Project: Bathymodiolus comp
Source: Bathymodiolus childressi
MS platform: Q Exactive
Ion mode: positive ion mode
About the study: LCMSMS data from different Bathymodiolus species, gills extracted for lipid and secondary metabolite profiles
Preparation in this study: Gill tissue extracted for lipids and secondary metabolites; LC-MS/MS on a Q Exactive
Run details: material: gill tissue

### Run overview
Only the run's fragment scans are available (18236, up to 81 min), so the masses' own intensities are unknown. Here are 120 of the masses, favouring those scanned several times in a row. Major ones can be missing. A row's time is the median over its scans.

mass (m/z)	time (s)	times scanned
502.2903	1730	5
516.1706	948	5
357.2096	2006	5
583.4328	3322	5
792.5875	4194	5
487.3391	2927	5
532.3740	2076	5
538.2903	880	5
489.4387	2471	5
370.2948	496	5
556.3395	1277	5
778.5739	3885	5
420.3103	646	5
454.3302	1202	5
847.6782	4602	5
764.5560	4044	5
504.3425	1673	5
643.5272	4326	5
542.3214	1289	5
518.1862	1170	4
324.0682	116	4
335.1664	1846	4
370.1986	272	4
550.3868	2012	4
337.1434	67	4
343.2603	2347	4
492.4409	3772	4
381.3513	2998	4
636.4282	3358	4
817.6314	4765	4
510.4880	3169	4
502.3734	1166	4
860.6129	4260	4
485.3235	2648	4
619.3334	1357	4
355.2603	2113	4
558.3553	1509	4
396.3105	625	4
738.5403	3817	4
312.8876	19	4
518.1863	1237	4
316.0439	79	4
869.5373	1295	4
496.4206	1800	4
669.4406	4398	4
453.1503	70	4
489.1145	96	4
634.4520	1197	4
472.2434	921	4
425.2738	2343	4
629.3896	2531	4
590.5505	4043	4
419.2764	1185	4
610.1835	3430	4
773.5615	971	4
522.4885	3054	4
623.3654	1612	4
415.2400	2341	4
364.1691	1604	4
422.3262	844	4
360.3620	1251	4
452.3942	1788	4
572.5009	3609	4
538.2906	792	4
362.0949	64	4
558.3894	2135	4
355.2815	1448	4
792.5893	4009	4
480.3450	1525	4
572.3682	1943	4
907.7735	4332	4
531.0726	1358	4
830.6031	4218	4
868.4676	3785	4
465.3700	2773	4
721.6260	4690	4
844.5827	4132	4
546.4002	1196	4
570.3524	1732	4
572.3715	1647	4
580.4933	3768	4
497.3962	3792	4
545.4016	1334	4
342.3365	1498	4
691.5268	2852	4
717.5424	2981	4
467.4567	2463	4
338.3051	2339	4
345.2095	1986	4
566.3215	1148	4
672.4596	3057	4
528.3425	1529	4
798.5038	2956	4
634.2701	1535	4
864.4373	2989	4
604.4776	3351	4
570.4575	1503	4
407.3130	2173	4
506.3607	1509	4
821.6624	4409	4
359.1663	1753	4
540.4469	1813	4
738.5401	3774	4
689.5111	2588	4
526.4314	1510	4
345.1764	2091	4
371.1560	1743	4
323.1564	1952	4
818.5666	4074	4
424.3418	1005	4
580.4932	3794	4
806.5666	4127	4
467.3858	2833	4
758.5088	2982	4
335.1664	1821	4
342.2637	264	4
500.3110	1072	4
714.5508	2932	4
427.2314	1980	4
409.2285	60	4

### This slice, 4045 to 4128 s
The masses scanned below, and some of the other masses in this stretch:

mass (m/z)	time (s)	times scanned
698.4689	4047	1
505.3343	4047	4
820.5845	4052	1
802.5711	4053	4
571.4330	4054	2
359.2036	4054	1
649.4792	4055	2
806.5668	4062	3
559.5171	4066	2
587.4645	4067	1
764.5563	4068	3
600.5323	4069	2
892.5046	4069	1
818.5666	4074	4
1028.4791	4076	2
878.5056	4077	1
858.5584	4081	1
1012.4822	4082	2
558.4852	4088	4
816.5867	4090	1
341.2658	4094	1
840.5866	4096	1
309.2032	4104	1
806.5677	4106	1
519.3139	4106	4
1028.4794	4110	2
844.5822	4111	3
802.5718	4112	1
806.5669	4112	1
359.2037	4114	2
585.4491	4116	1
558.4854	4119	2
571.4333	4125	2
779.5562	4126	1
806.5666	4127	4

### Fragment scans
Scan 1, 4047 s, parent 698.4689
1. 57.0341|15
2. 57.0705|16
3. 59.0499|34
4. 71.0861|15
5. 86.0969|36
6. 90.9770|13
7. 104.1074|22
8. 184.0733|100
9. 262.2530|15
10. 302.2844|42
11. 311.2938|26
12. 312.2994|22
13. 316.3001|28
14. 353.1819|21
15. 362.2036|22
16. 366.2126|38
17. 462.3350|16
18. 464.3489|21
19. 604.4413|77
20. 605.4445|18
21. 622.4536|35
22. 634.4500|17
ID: Fragments with one fitting formula: 104.1074 C5H14NO+, 86.0969 C5H12N+, 71.0861 C5H11+, 57.0705 C4H9+, 57.0341 C3H5O+.

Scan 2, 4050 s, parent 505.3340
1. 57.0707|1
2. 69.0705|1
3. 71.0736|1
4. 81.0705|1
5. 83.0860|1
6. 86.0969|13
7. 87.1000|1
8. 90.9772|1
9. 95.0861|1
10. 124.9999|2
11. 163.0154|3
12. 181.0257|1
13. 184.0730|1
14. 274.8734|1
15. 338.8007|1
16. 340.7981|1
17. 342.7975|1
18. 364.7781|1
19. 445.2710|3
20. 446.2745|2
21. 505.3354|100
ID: Fragments with one fitting formula: 95.0861 C7H11+, 86.0969 C5H12N+, 69.0705 C5H9+.

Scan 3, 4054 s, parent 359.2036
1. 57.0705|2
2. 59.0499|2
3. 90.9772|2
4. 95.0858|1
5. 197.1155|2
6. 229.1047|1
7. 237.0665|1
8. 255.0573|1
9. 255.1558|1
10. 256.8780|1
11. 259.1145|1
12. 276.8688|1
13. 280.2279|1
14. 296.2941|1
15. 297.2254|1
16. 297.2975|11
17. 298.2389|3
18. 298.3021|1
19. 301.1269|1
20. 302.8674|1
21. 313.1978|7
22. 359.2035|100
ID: Fragments with one fitting formula: 95.0858 C7H11+, 57.0705 C4H9+.

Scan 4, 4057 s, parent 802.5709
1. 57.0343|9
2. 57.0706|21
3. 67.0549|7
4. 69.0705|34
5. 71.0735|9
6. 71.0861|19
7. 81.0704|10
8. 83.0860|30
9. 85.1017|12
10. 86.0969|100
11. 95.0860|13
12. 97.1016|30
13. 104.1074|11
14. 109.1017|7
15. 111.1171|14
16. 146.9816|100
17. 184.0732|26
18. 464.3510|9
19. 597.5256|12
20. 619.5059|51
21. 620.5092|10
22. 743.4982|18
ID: Best ion formula, uncertain: C45H82NNaO7P+.
Peak formulas, by exact mass: 57.0343: C3H5O+ | 57.0706: C4H9+ | 67.0549: C5H7+ | 69.0705: C5H9+ | 71.0861: C5H11+ | 81.0704: C6H9+ | 83.0860: C6H11+ | 85.1017: C6H13+ | 86.0969: C5H12N+ | 95.0860: C7H11+ | 97.1016: C7H13+ | 104.1074: C5H14NO+ | 109.1017: C8H13+ | 111.1171: C8H15+ | 146.9816: C2H5NaO4P+ | 597.5256: C40H69O3+

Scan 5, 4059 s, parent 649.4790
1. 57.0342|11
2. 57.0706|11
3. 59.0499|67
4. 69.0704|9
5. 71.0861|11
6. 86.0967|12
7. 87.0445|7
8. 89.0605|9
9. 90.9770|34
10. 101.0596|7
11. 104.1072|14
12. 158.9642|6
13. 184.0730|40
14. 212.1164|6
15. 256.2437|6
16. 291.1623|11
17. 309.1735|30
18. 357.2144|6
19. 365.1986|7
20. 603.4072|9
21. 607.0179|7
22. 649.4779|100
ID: Fragments with one fitting formula: 104.1072 C5H14NO+, 101.0596 C5H9O2+, 89.0605 C4H9O2+, 87.0445 C4H7O2+, 86.0967 C5H12N+, 71.0861 C5H11+, 69.0704 C5H9+, 57.0706 C4H9+, 57.0342 C3H5O+.

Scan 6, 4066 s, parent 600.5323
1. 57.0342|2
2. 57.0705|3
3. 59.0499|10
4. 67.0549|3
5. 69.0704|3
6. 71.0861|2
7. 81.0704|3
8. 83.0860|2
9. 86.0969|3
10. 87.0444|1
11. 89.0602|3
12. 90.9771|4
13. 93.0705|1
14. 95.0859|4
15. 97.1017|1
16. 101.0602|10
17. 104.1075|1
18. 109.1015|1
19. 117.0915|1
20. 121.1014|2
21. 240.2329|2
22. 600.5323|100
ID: Likely the lipid Cer 37:2;O2 (C37H71NO3, [M+Na]+).
Peak formulas, by exact mass: 57.0342: C3H5O+ | 57.0705: C4H9+ | 59.0499: C3H7O+ | 67.0549: C5H7+ | 69.0704: C5H9+ | 71.0861: C5H11+ | 81.0704: C6H9+ | 83.0860: C6H11+ | 86.0969: C5H12N+ | 87.0444: C4H7O2+ | 93.0705: C7H9+ | 95.0859: C7H11+ | 97.1017: C7H13+ | 101.0602: C5H9O2+ | 104.1075: C5H14NO+ | 109.1015: C8H13+ | 117.0915: C6H13O2+ | 121.1014: C9H13+ | 240.2329: C15H30NO+ | 600.5323: C37H71NNaO3+ precursor

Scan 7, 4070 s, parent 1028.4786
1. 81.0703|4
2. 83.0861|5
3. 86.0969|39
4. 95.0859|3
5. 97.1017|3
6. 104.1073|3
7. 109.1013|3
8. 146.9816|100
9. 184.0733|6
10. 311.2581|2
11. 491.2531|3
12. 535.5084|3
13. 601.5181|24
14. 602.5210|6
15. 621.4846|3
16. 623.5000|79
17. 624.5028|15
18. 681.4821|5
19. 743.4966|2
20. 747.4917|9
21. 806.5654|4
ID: Fragments with one fitting formula: 86.0969 C5H12N+, 83.0861 C6H11+.

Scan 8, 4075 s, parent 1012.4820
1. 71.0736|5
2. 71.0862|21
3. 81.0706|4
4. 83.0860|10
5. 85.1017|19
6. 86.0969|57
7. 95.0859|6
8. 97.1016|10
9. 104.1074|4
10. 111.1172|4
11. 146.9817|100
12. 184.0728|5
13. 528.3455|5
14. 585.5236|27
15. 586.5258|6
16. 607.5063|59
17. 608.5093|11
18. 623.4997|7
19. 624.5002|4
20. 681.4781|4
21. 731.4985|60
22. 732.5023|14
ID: Fragments with one fitting formula: 97.1016 C7H13+, 95.0859 C7H11+, 86.0969 C5H12N+, 85.1017 C6H13+, 83.0860 C6H11+, 71.0862 C5H11+.

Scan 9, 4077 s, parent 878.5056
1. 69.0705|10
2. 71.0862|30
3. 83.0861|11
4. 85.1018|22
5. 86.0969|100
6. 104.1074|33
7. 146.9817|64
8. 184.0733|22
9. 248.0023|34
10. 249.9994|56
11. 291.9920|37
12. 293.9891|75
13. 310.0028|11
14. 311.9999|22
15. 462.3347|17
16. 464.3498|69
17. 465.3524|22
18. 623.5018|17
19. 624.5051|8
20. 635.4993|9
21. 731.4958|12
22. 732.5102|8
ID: Fragments with one fitting formula: 104.1074 C5H14NO+, 86.0969 C5H12N+, 85.1018 C6H13+, 83.0861 C6H11+, 71.0862 C5H11+, 69.0705 C5H9+.

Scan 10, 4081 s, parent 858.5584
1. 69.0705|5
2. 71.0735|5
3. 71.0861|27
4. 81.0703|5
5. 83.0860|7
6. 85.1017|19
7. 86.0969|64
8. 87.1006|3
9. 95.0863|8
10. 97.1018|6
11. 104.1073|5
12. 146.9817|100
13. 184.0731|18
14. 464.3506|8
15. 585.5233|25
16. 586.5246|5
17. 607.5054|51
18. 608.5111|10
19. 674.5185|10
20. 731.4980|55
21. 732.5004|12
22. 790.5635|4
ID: Fragments with one fitting formula: 104.1073 C5H14NO+, 97.1018 C7H13+, 95.0863 C7H11+, 86.0969 C5H12N+, 85.1017 C6H13+, 83.0860 C6H11+, 71.0861 C5H11+, 69.0705 C5H9+.

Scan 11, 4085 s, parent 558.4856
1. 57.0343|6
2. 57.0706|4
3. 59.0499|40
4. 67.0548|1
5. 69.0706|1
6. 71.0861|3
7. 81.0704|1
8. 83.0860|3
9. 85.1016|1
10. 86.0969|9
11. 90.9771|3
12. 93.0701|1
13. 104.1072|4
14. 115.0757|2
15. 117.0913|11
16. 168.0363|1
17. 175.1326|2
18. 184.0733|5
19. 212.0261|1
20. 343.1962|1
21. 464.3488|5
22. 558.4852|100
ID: Fragments with one fitting formula: 117.0913 C6H13O2+, 115.0757 C6H11O2+, 104.1072 C5H14NO+, 86.0969 C5H12N+, 83.0860 C6H11+, 71.0861 C5H11+, 57.0706 C4H9+.

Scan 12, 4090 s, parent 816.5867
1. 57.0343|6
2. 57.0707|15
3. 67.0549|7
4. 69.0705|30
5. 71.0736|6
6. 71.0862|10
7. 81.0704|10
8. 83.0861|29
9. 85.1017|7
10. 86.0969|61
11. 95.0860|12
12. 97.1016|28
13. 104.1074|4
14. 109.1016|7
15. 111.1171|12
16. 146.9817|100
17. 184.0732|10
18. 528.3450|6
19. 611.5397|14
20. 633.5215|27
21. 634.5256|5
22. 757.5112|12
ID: Fragments with one fitting formula: 111.1171 C8H15+, 109.1016 C8H13+, 97.1016 C7H13+, 95.0860 C7H11+, 86.0969 C5H12N+, 85.1017 C6H13+, 83.0861 C6H11+, 81.0704 C6H9+, 71.0862 C5H11+, 69.0705 C5H9+, 67.0549 C5H7+.

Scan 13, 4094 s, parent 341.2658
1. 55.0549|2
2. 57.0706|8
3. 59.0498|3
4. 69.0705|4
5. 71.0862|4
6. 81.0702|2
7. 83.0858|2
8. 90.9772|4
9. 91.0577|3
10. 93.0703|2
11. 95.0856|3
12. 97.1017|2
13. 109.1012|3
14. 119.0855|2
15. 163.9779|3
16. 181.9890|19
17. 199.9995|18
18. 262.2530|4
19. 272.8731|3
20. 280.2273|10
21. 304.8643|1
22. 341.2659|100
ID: Fragments with one fitting formula: 119.0855 C9H11+, 109.1012 C8H13+, 97.1017 C7H13+, 95.0856 C7H11+, 93.0703 C7H9+, 83.0858 C6H11+, 81.0702 C6H9+, 71.0862 C5H11+, 69.0705 C5H9+, 59.0498 C3H7O+, 55.0549 C4H7+.

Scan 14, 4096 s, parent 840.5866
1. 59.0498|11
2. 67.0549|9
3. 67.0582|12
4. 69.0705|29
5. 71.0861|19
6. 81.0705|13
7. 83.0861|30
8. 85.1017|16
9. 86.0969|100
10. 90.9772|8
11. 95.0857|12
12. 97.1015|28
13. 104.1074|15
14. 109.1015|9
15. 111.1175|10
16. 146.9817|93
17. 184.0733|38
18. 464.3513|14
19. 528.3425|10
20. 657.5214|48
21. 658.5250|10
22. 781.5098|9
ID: Likely the lipid PC O-40:7 (C48H84NO7P, [M+Na]+).
Peak formulas, by exact mass: 59.0498: C3H7O+ | 67.0549: C5H7+ | 69.0705: C5H9+ | 71.0861: C5H11+ | 81.0705: C6H9+ | 83.0861: C6H11+ | 85.1017: C6H13+ | 86.0969: C5H12N+ | 95.0857: C7H11+ | 97.1015: C7H13+ | 104.1074: C5H14NO+ | 109.1015: C8H13+ | 111.1175: C8H15+ | 146.9817: C2H5NaO4P+ | 528.3425: C26H52NNaO6P+

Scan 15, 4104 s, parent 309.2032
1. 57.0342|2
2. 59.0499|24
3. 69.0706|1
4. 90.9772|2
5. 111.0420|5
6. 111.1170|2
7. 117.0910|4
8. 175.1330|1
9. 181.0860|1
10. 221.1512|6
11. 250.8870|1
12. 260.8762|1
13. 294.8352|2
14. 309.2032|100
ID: Tentatively 2,2,4-Trimethyl-1,3-pentadienol diisobutyrate, CC(C)C(=O)OCC(C)(C)C(OC(=O)C(C)C)C(C)C or a related isomer (C16H30O4, [M+Na]+).
Structure candidates for C16H30O4 [M+Na]+, most likely first: 2,2,4-Trimethyl-1,3-pentadienol diisobutyrate, CC(C)C(=O)OCC(C)(C)C(OC(=O)C(C)C)C(C)C, p=0.30 | none of these, p=0.70
Peak formulas, by exact mass: 57.0342: C3H5O+ | 59.0499: C3H7O+ | 111.0420: C4H8NaO2+ | 111.1170: C8H15+ | 117.0910: C6H13O2+ | 221.1512: C12H22NaO2+ (C4H8O2 lost) | 309.2032: C16H30NaO4+ precursor

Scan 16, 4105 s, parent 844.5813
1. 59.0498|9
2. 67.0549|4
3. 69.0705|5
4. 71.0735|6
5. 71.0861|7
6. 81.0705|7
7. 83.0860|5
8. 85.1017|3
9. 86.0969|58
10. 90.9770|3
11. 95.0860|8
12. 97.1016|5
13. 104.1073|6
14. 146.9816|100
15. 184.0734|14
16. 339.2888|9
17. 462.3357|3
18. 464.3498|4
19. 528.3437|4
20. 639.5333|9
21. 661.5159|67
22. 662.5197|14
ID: Best ion formula, uncertain: C47H84NNaO8P+.
Peak formulas, by exact mass: 59.0498: C3H7O+ | 67.0549: C5H7+ | 69.0705: C5H9+ | 71.0861: C5H11+ | 81.0705: C6H9+ | 83.0860: C6H11+ | 86.0969: C5H12N+ | 95.0860: C7H11+ | 97.1016: C7H13+ | 104.1073: C5H14NO+ | 146.9816: C2H5NaO4P+ | 339.2888: C19H40NaO3+ | 528.3437: C26H52NNaO6P+ | 661.5159: C35H75NaO7P+

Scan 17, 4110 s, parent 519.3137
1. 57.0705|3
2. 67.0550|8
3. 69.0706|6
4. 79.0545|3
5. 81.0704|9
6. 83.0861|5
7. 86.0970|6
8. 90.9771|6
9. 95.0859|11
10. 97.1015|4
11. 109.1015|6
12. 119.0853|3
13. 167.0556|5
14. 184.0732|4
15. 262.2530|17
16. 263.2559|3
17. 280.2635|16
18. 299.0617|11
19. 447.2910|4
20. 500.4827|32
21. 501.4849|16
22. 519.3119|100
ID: Fragments with one fitting formula: 109.1015 C8H13+, 97.1015 C7H13+, 95.0859 C7H11+, 86.0970 C5H12N+, 83.0861 C6H11+, 81.0704 C6H9+, 79.0545 C6H7+, 69.0706 C5H9+, 67.0550 C5H7+, 57.0705 C4H9+.

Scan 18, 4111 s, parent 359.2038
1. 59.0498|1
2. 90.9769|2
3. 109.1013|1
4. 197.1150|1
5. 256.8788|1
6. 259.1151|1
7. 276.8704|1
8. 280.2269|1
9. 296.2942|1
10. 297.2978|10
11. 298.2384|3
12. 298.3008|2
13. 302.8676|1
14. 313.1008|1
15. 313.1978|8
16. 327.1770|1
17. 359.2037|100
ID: Fragments with one fitting formula: 109.1013 C8H13+, 59.0498 C3H7O+.

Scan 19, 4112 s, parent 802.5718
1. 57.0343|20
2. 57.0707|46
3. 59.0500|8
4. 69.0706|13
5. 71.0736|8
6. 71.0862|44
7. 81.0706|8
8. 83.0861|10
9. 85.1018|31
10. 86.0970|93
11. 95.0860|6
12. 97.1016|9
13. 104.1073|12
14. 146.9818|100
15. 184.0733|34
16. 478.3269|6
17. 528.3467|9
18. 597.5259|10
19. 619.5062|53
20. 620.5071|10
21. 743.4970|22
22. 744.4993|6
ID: Fragments with one fitting formula: 104.1073 C5H14NO+, 97.1016 C7H13+, 95.0860 C7H11+, 86.0970 C5H12N+, 85.1018 C6H13+, 83.0861 C6H11+, 81.0706 C6H9+, 71.0862 C5H11+, 69.0706 C5H9+. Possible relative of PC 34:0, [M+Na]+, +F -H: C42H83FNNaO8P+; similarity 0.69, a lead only.

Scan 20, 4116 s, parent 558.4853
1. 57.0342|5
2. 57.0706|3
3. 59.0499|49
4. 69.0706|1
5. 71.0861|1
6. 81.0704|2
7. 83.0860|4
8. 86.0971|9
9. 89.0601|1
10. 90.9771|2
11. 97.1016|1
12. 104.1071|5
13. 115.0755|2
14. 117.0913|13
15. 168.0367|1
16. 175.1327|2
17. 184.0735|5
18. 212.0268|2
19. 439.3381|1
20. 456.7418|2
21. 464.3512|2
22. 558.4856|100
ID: Fragments with one fitting formula: 117.0913 C6H13O2+, 104.1071 C5H14NO+, 86.0971 C5H12N+, 83.0860 C6H11+.

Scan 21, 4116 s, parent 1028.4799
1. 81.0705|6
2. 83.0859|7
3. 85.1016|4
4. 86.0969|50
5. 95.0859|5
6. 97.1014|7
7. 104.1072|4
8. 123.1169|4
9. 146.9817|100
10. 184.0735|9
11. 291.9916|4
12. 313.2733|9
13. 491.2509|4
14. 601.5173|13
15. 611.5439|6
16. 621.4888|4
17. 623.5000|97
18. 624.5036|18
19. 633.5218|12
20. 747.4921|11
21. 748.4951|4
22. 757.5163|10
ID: Fragments with one fitting formula: 97.1014 C7H13+, 86.0969 C5H12N+, 83.0859 C6H11+, 81.0705 C6H9+.

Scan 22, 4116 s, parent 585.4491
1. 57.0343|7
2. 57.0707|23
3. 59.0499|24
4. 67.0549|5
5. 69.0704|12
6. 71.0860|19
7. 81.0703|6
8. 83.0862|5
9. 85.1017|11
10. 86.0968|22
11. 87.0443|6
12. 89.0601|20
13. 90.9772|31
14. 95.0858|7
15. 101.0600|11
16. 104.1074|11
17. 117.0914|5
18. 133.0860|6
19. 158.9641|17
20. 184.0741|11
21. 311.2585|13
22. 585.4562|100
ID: Fragments with one fitting formula: 133.0860 C6H13O3+, 117.0914 C6H13O2+, 104.1074 C5H14NO+, 101.0600 C5H9O2+, 95.0858 C7H11+, 89.0601 C4H9O2+, 87.0443 C4H7O2+, 86.0968 C5H12N+, 85.1017 C6H13+, 83.0862 C6H11+, 81.0703 C6H9+, 71.0860 C5H11+, 69.0704 C5H9+, 67.0549 C5H7+.

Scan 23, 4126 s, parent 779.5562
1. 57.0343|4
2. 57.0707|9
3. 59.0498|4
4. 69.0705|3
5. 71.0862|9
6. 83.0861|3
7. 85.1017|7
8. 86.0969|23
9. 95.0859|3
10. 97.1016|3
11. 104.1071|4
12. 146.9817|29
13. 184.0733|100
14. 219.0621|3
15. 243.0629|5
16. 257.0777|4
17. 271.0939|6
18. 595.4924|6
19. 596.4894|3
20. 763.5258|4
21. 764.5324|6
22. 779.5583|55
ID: Fragments with one fitting formula: 86.0969 C5H12N+, 85.1017 C6H13+, 71.0862 C5H11+.

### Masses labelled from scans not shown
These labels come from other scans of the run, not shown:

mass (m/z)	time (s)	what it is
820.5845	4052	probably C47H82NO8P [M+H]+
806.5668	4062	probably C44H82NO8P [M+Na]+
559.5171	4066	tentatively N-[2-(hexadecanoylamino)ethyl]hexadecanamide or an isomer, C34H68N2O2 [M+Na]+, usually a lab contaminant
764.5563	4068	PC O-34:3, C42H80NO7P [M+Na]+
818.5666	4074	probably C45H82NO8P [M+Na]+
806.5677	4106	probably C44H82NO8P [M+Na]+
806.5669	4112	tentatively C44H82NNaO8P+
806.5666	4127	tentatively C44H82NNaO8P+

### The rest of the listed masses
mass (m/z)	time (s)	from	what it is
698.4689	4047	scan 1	no label
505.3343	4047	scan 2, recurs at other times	no label (perhaps background, or a peak's tail)
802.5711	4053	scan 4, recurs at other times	tentatively C45H82NNaO7P+ (perhaps background, or a peak's tail)
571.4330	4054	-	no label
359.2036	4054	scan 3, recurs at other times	no label (perhaps background, or a peak's tail)
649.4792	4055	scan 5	no label
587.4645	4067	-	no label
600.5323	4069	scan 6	likely Cer 37:2;O2, C37H71NO3 [M+Na]+
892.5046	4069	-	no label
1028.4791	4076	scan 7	no label
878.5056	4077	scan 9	no label
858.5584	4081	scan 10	no label
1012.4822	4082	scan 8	no label
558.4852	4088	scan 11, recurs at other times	no label (perhaps background, or a peak's tail)
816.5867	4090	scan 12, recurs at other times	no label (perhaps background, or a peak's tail)
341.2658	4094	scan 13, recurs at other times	no label (perhaps background, or a peak's tail)
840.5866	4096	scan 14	likely PC O-40:7, C48H84NO7P [M+Na]+
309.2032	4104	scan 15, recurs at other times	tentatively 2,2,4-Trimethyl-1,3-pentadienol diisobutyrate or an isomer, C16H30O4 [M+Na]+, usually a lab contaminant (perhaps background, or a peak's tail)
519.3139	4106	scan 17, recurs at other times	no label (perhaps background, or a peak's tail)
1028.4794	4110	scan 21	no label
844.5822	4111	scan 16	tentatively C47H84NNaO8P+
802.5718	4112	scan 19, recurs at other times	no label (perhaps background, or a peak's tail)
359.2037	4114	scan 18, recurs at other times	no label (perhaps background, or a peak's tail)
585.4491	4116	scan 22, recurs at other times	no label (perhaps background, or a peak's tail)
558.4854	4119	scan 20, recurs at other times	no label (perhaps background, or a peak's tail)
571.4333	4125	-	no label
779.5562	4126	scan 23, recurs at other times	no label (perhaps background, or a peak's tail)